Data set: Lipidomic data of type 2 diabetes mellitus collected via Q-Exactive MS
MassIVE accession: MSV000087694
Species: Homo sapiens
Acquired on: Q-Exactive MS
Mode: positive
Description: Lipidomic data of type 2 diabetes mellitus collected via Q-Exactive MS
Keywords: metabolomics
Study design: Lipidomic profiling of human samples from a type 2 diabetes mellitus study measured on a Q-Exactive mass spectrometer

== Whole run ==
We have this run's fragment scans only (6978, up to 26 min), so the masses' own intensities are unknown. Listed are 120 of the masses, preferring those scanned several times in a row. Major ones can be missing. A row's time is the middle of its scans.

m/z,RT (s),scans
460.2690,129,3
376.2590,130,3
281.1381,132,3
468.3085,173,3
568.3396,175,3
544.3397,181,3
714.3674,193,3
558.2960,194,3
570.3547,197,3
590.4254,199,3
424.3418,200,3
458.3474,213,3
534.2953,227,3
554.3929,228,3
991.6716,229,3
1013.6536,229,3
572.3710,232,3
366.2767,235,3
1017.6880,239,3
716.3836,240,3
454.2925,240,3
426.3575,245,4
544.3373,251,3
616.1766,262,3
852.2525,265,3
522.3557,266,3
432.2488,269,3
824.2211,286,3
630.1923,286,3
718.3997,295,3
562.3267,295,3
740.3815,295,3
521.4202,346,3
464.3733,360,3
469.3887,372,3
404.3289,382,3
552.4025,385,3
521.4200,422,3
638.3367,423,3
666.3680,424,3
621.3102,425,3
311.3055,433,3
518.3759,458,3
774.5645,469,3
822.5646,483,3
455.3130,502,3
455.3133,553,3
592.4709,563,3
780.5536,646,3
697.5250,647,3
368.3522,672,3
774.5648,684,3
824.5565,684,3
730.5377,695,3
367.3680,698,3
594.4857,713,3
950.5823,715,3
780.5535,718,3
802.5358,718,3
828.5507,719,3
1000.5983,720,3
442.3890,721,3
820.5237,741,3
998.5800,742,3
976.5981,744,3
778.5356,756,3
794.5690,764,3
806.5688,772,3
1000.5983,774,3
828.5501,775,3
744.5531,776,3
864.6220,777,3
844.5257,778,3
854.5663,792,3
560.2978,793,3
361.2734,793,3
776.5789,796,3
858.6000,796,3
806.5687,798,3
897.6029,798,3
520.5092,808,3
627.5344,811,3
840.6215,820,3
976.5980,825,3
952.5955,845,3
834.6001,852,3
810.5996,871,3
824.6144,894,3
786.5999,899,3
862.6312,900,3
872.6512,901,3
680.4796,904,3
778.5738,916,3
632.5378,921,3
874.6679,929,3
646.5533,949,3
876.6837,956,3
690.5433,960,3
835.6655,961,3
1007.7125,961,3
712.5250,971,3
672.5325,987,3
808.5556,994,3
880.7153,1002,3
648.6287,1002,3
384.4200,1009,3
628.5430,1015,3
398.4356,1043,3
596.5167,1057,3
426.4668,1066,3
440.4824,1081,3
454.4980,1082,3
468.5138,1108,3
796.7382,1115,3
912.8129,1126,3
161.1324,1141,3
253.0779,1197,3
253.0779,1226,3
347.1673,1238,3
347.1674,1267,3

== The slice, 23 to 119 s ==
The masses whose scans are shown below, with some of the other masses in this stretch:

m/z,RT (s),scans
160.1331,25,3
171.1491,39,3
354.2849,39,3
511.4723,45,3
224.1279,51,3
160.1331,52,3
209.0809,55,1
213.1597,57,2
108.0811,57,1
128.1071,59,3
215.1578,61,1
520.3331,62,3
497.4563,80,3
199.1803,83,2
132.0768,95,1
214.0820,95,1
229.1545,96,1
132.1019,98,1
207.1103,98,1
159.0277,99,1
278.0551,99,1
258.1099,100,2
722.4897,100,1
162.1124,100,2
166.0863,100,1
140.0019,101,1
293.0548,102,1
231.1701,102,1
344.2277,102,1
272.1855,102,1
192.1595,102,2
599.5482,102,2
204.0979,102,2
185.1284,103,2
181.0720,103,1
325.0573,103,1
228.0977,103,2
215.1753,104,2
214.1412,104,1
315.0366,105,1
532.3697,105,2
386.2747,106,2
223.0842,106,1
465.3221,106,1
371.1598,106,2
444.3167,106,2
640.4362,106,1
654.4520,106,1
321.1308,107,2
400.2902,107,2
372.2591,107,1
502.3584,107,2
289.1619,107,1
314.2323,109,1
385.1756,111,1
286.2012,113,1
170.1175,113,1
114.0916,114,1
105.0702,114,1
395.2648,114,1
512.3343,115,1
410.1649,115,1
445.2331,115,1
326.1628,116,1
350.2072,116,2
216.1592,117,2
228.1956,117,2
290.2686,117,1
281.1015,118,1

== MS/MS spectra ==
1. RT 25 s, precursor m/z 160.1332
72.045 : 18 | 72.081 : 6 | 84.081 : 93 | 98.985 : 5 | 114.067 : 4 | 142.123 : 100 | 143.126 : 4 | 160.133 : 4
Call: Ion formula C8H18NO2+; adduct and structure open. Estimated probability 1.00.

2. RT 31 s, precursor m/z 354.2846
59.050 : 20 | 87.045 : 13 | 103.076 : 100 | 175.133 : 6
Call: Likely formula C17H36O6 ([M+NH4]+, ion C17H40NO6+). Estimated probability 0.95. Likely class: Organooxygen compounds.
Candidates for C17H36O6 [M+NH4]+, with the chance of each:
- CCCCOCCOCCOCOCCOCCOCCCC: 0.42
- not listed: 0.58

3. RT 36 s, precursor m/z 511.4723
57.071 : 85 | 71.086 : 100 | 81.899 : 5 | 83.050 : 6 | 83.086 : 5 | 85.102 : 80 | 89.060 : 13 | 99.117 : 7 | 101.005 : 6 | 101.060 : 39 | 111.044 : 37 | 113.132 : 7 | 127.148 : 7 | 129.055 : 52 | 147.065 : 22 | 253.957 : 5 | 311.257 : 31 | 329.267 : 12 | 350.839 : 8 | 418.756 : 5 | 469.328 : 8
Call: Ion formula C32H63O4+; adduct and structure open. Estimated probability 0.99. Likely class: Fatty Acyls.

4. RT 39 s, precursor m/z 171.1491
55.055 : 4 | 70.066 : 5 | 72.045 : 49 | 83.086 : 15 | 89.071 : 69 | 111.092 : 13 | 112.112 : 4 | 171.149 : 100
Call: Likely formula C9H18N2O ([M+H]+, ion C9H19N2O+). Estimated probability 0.92.
Candidates for C9H18N2O [M+H]+, with the chance of each:
- 3-Cyclohexyl-1,1-dimethylurea, CN(C)C(=O)NC1CCCCC1: 0.28
- not listed: 0.72

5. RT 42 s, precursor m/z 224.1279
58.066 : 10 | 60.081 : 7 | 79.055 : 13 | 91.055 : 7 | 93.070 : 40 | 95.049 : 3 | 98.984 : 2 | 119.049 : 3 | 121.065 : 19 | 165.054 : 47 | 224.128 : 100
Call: Ion formula C12H18NO3+; adduct and structure open. Estimated probability 1.00.
Candidates for C12H18NO3 [M]+, with the chance of each:
- tyrosine betaine, C[N+](C)(C)C(Cc1ccc(O)cc1)C(=O)O: 0.10
- C[N+](C)(C)CC(OC(=O)O)c1ccccc1 (in silico): 0.05
- not listed: 0.85

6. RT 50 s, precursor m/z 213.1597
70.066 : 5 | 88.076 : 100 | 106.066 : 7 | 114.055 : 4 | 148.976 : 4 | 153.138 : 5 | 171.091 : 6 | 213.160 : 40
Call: Likely formula C11H20N2O2 ([M+H]+, ion C11H21N2O2+). Estimated probability 0.97. Likely class: Oxazinanes.
Candidates for C11H20N2O2 [M+H]+, with the chance of each:
- N-cyclohexylmorpholine-4-carboxamide, O=C(NC1CCCCC1)N1CCOCC1: 0.25
- not listed: 0.75

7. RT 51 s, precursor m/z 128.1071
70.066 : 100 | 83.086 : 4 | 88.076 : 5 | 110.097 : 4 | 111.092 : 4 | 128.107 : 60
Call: Ion formula C7H14NO+; adduct and structure open. Estimated probability 0.99.

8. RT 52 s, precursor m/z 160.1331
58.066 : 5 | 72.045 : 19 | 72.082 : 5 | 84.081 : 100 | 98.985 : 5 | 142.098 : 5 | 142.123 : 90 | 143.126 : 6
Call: Ion formula C8H18NO2+; adduct and structure open. Estimated probability 1.00.

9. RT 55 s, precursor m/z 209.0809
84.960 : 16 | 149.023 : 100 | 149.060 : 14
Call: Likely formula C11H12O4 ([M+H]+, ion C11H13O4+). Estimated probability 0.99.
Candidates for C11H12O4 [M+H]+, with the chance of each:
- 2-propoxycarbonylbenzoic acid, CCCOC(=O)c1ccccc1C(=O)O: 0.11
- not listed: 0.89

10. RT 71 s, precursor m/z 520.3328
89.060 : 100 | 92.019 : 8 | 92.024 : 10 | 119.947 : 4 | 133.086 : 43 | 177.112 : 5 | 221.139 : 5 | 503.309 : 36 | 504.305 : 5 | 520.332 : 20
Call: [M+NH4]+ of C22H46O12: undecaethylene glycol, OCCOCCOCCOCCOCCOCCOCCOCCOCCOCCOCCO, or an isomer much like it. Estimated probability 0.93. Likely class: Organooxygen compounds.
Candidates for C22H46O12 [M+NH4]+, with the chance of each:
- undecaethylene glycol, OCCOCCOCCOCCOCCOCCOCCOCCOCCOCCOCCO: 0.46
- not listed: 0.54

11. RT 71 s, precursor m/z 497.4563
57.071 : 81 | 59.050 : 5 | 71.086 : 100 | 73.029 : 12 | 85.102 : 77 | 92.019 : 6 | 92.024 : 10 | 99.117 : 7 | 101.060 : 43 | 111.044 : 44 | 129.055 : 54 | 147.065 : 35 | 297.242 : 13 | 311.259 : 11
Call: Ion formula C31H61O4+; adduct and structure open. Estimated probability 0.99. Likely class: Fatty Acyls.

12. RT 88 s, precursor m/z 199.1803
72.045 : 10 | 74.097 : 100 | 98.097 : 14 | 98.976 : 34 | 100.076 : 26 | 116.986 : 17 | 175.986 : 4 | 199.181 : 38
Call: Likely formula C11H22N2O ([M+H]+, ion C11H23N2O+). Estimated probability 0.96.
Candidates for C11H22N2O [M+H]+, with the chance of each:
- 3-cyclohexyl-1,1-diethylurea, CCN(CC)C(=O)NC1CCCCC1: 0.13
- not listed: 0.87

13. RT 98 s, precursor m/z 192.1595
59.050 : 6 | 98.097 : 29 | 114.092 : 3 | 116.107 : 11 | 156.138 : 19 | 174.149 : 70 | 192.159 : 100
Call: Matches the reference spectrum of Triisopropanolamine. Formula C9H21NO3, ion [M+H]+, structure CC(O)CN(CC(C)O)CC(C)O.

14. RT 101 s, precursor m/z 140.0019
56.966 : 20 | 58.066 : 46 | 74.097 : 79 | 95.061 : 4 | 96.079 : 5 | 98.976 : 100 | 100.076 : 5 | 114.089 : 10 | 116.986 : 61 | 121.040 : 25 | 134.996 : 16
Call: Reads as inorganic or metal-containing ion. A better scan would help confirm this. Estimated probability 0.78.

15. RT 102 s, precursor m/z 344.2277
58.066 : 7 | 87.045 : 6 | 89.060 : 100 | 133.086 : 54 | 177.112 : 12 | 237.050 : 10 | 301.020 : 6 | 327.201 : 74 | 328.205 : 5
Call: C14H30O8, seen as [M+NH4]+; assigned to heptaethylene glycol, OCCOCCOCCOCCOCCOCCOCCO. Estimated probability 0.94. Likely class: Organooxygen compounds.
Candidates for C14H30O8 [M+NH4]+, with the chance of each:
- heptaethylene glycol, OCCOCCOCCOCCOCCOCCOCCO: 0.94
- not listed: 0.06

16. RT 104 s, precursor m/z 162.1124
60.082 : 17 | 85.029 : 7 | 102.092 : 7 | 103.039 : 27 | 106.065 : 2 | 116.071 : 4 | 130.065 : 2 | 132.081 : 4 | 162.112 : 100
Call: Ion formula C7H16NO3+; adduct and structure open. Estimated probability 1.00.

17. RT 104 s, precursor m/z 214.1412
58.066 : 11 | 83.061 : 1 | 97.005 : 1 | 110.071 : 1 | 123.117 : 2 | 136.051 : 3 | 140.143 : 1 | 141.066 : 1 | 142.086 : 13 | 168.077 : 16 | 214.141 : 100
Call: Comes out with scan 13, and the two masses fit one molecule, C9H21NO3, as [M+H]+ there and [M+Na]+ here. [M+Na]+ of C9H21NO3; best candidate, uncertain: Triisopropanolamine, CC(O)CN(CC(C)O)CC(C)O. Estimated probability 0.62.
Candidates for C9H21NO3 [M+Na]+, with the chance of each:
- Triisopropanolamine, CC(O)CN(CC(C)O)CC(C)O: 0.62
- not listed: 0.38

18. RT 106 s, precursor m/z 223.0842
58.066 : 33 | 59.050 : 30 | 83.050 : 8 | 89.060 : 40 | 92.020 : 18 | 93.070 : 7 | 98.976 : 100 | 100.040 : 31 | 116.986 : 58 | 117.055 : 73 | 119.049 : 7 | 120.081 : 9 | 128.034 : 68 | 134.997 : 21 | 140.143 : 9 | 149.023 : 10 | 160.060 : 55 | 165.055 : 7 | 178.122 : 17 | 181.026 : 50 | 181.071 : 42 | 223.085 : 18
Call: Ion formula C9H16KN2O2+; adduct and structure open. Another ion of the same compound would help confirm this.

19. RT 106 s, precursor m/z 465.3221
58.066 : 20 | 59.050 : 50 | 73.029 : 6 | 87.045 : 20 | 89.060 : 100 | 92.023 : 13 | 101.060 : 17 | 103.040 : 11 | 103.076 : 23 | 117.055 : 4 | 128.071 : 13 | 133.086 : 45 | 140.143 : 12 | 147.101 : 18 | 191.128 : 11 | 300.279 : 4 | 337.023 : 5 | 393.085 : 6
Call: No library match. Formula: undetermined. Fragments with one fitting formula: 133.086 C6H13O3+, 103.076 C5H11O2+, 101.060 C5H9O2+, 89.060 C4H9O2+, 87.045 C4H7O2+. Often a marker: 133.086 (polyethylene glycol unit), 89.060 (polyethylene glycol unit); isomers are possible.

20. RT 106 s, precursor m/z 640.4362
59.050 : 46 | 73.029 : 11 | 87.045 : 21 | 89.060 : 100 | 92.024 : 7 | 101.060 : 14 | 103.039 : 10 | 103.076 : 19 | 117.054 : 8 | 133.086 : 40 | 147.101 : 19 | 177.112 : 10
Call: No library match. Formula: undetermined. Fragments with one fitting formula: 133.086 C6H13O3+, 103.076 C5H11O2+, 101.060 C5H9O2+, 89.060 C4H9O2+, 87.045 C4H7O2+. Often a marker: 133.086 (polyethylene glycol unit), 89.060 (polyethylene glycol unit); isomers are possible.

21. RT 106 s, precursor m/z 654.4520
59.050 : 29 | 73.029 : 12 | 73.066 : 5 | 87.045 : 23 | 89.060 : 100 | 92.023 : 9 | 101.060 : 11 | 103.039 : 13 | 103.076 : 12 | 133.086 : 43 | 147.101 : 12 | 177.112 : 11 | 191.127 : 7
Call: Best ion formula, uncertain: C43H60NO4+. This spectrum alone may not be enough to confirm it. Estimated probability 0.62.
Candidates for C43H56O4 [M+NH4]+, with the chance of each:
- CC(C)(C)c1ccc(O)c(Cc2cc(C(C)(C)C)cc(Cc3cc(C(C)(C)C)cc(Cc4cc(C(C)(C)C)ccc4O)c3O)c2O)c1: 0.15
- CC(C)(C)c1cc(Cc2ccc(O)c(C(C)(C)C)c2)c(O)c(Cc2cc(C(C)(C)C)cc(Cc3ccc(O)c(C(C)(C)C)c3)c2O)c1: 0.04
- not listed: 0.81

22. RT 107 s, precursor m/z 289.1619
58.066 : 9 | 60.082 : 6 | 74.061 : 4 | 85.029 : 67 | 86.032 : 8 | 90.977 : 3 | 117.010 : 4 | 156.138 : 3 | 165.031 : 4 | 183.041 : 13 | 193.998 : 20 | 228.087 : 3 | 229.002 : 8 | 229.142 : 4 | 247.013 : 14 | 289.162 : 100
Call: Best ion formula, uncertain: C12H26NaO6+. Another ion of the same compound would help confirm this.

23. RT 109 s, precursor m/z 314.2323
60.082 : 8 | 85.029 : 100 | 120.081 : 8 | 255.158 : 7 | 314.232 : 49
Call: Lipid: CAR 10:1 (C17H31NO4, [M+H]+).

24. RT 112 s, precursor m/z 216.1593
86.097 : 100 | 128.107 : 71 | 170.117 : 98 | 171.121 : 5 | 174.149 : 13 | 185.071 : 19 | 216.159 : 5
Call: C11H21NO3, seen as [M+H]+. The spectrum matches Ethyl 3-(N-butylacetamido)propionate, CCCCN(CCC(=O)OCC)C(C)=O (MSI level 2). Belongs to Organic acids and derivatives / Carboxylic acids and derivatives.

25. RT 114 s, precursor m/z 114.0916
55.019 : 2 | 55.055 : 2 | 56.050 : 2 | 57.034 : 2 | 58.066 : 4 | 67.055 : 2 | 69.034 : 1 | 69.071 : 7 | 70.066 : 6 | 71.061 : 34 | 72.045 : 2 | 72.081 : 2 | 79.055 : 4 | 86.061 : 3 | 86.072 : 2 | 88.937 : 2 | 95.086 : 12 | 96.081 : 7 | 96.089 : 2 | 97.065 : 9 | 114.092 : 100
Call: Likely formula C6H11NO ([M+H]+, ion C6H12NO+).

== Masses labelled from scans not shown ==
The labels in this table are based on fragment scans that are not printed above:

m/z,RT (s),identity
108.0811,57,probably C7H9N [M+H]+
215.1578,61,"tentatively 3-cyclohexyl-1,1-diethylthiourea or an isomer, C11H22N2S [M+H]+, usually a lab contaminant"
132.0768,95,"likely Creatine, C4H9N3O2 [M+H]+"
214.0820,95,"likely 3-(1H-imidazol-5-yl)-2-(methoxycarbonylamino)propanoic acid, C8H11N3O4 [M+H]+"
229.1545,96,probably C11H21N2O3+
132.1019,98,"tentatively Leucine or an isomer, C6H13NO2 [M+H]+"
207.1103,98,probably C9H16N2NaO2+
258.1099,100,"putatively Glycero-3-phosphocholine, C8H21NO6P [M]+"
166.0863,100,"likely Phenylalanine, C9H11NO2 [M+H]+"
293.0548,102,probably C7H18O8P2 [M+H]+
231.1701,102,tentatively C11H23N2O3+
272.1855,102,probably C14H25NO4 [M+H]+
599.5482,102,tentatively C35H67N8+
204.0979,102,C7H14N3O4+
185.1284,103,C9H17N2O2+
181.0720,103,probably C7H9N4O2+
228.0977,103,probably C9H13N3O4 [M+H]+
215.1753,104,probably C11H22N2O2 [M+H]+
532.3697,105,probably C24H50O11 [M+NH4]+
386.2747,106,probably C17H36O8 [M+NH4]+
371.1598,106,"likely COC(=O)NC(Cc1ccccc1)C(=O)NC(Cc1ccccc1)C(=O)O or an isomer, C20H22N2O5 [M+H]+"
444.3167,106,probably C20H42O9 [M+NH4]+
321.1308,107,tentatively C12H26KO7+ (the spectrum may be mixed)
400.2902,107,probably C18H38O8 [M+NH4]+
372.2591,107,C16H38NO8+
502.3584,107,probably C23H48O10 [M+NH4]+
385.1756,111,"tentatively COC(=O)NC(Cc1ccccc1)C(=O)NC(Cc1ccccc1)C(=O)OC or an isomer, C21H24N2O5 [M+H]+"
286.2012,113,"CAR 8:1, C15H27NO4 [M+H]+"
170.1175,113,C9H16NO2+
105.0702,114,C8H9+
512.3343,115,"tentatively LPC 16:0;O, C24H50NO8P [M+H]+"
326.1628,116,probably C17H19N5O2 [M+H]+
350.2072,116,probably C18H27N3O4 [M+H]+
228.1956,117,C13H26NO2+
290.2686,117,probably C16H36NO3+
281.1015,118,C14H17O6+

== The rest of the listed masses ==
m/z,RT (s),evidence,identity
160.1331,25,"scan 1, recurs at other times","C8H18NO2+ (perhaps background, or a peak's tail)"
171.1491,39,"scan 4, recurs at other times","probably C9H18N2O [M+H]+ (perhaps background, or a peak's tail)"
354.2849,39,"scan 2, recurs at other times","probably C17H36O6 [M+NH4]+ (perhaps background, or a peak's tail)"
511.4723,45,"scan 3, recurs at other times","C32H63O4+ (perhaps background, or a peak's tail)"
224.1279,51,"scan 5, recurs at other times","C12H18NO3+ (perhaps background, or a peak's tail)"
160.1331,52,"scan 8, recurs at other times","C8H18NO2+ (perhaps background, or a peak's tail)"
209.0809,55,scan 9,probably C11H12O4 [M+H]+
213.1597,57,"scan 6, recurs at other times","probably C11H20N2O2 [M+H]+ (perhaps background, or a peak's tail)"
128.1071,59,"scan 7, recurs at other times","C7H14NO+ (perhaps background, or a peak's tail)"
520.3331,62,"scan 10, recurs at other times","undecaethylene glycol or an isomer, C22H46O12 [M+NH4]+, usually a lab contaminant (perhaps background, or a peak's tail)"
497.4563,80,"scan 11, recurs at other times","C31H61O4+ (perhaps background, or a peak's tail)"
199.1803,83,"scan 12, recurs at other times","probably C11H22N2O [M+H]+ (perhaps background, or a peak's tail)"
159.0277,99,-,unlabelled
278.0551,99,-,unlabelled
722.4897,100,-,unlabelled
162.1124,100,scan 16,C7H16NO3+
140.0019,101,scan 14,probably an inorganic or metal-containing ion
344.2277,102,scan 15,"heptaethylene glycol, C14H30O8 [M+NH4]+, usually a lab contaminant"
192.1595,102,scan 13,"putatively Triisopropanolamine, C9H21NO3 [M+H]+, usually a lab contaminant"
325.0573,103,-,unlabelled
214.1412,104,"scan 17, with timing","probably [M+Na]+ of the molecule that gives 192.1595 (putatively Triisopropanolamine), usually a lab contaminant"
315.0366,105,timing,probably [M+Na]+ of the molecule that gives 293.0548 (C7H18O8P2)
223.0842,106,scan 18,probably C9H16KN2O2+
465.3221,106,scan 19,unlabelled
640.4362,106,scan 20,unlabelled
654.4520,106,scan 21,tentatively C43H60NO4+
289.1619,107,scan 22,tentatively C12H26NaO6+
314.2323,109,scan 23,"CAR 10:1, C17H31NO4 [M+H]+"
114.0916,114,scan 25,probably C6H11NO [M+H]+
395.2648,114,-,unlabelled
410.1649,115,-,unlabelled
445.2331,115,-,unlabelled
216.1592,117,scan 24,"putatively Ethyl 3-(N-butylacetamido)propionate, C11H21NO3 [M+H]+"

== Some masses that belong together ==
- At 102 s, 2 masses probably come from one molecule, C7H18O8P2: 293.0548 [M+H]+ and 315.0366 [M+Na]+.
- At 102 s, 2 masses probably come from one molecule, putatively Triisopropanolamine (C9H21NO3), usually a lab contaminant: 192.1595 [M+H]+ and 214.1412 [M+Na]+.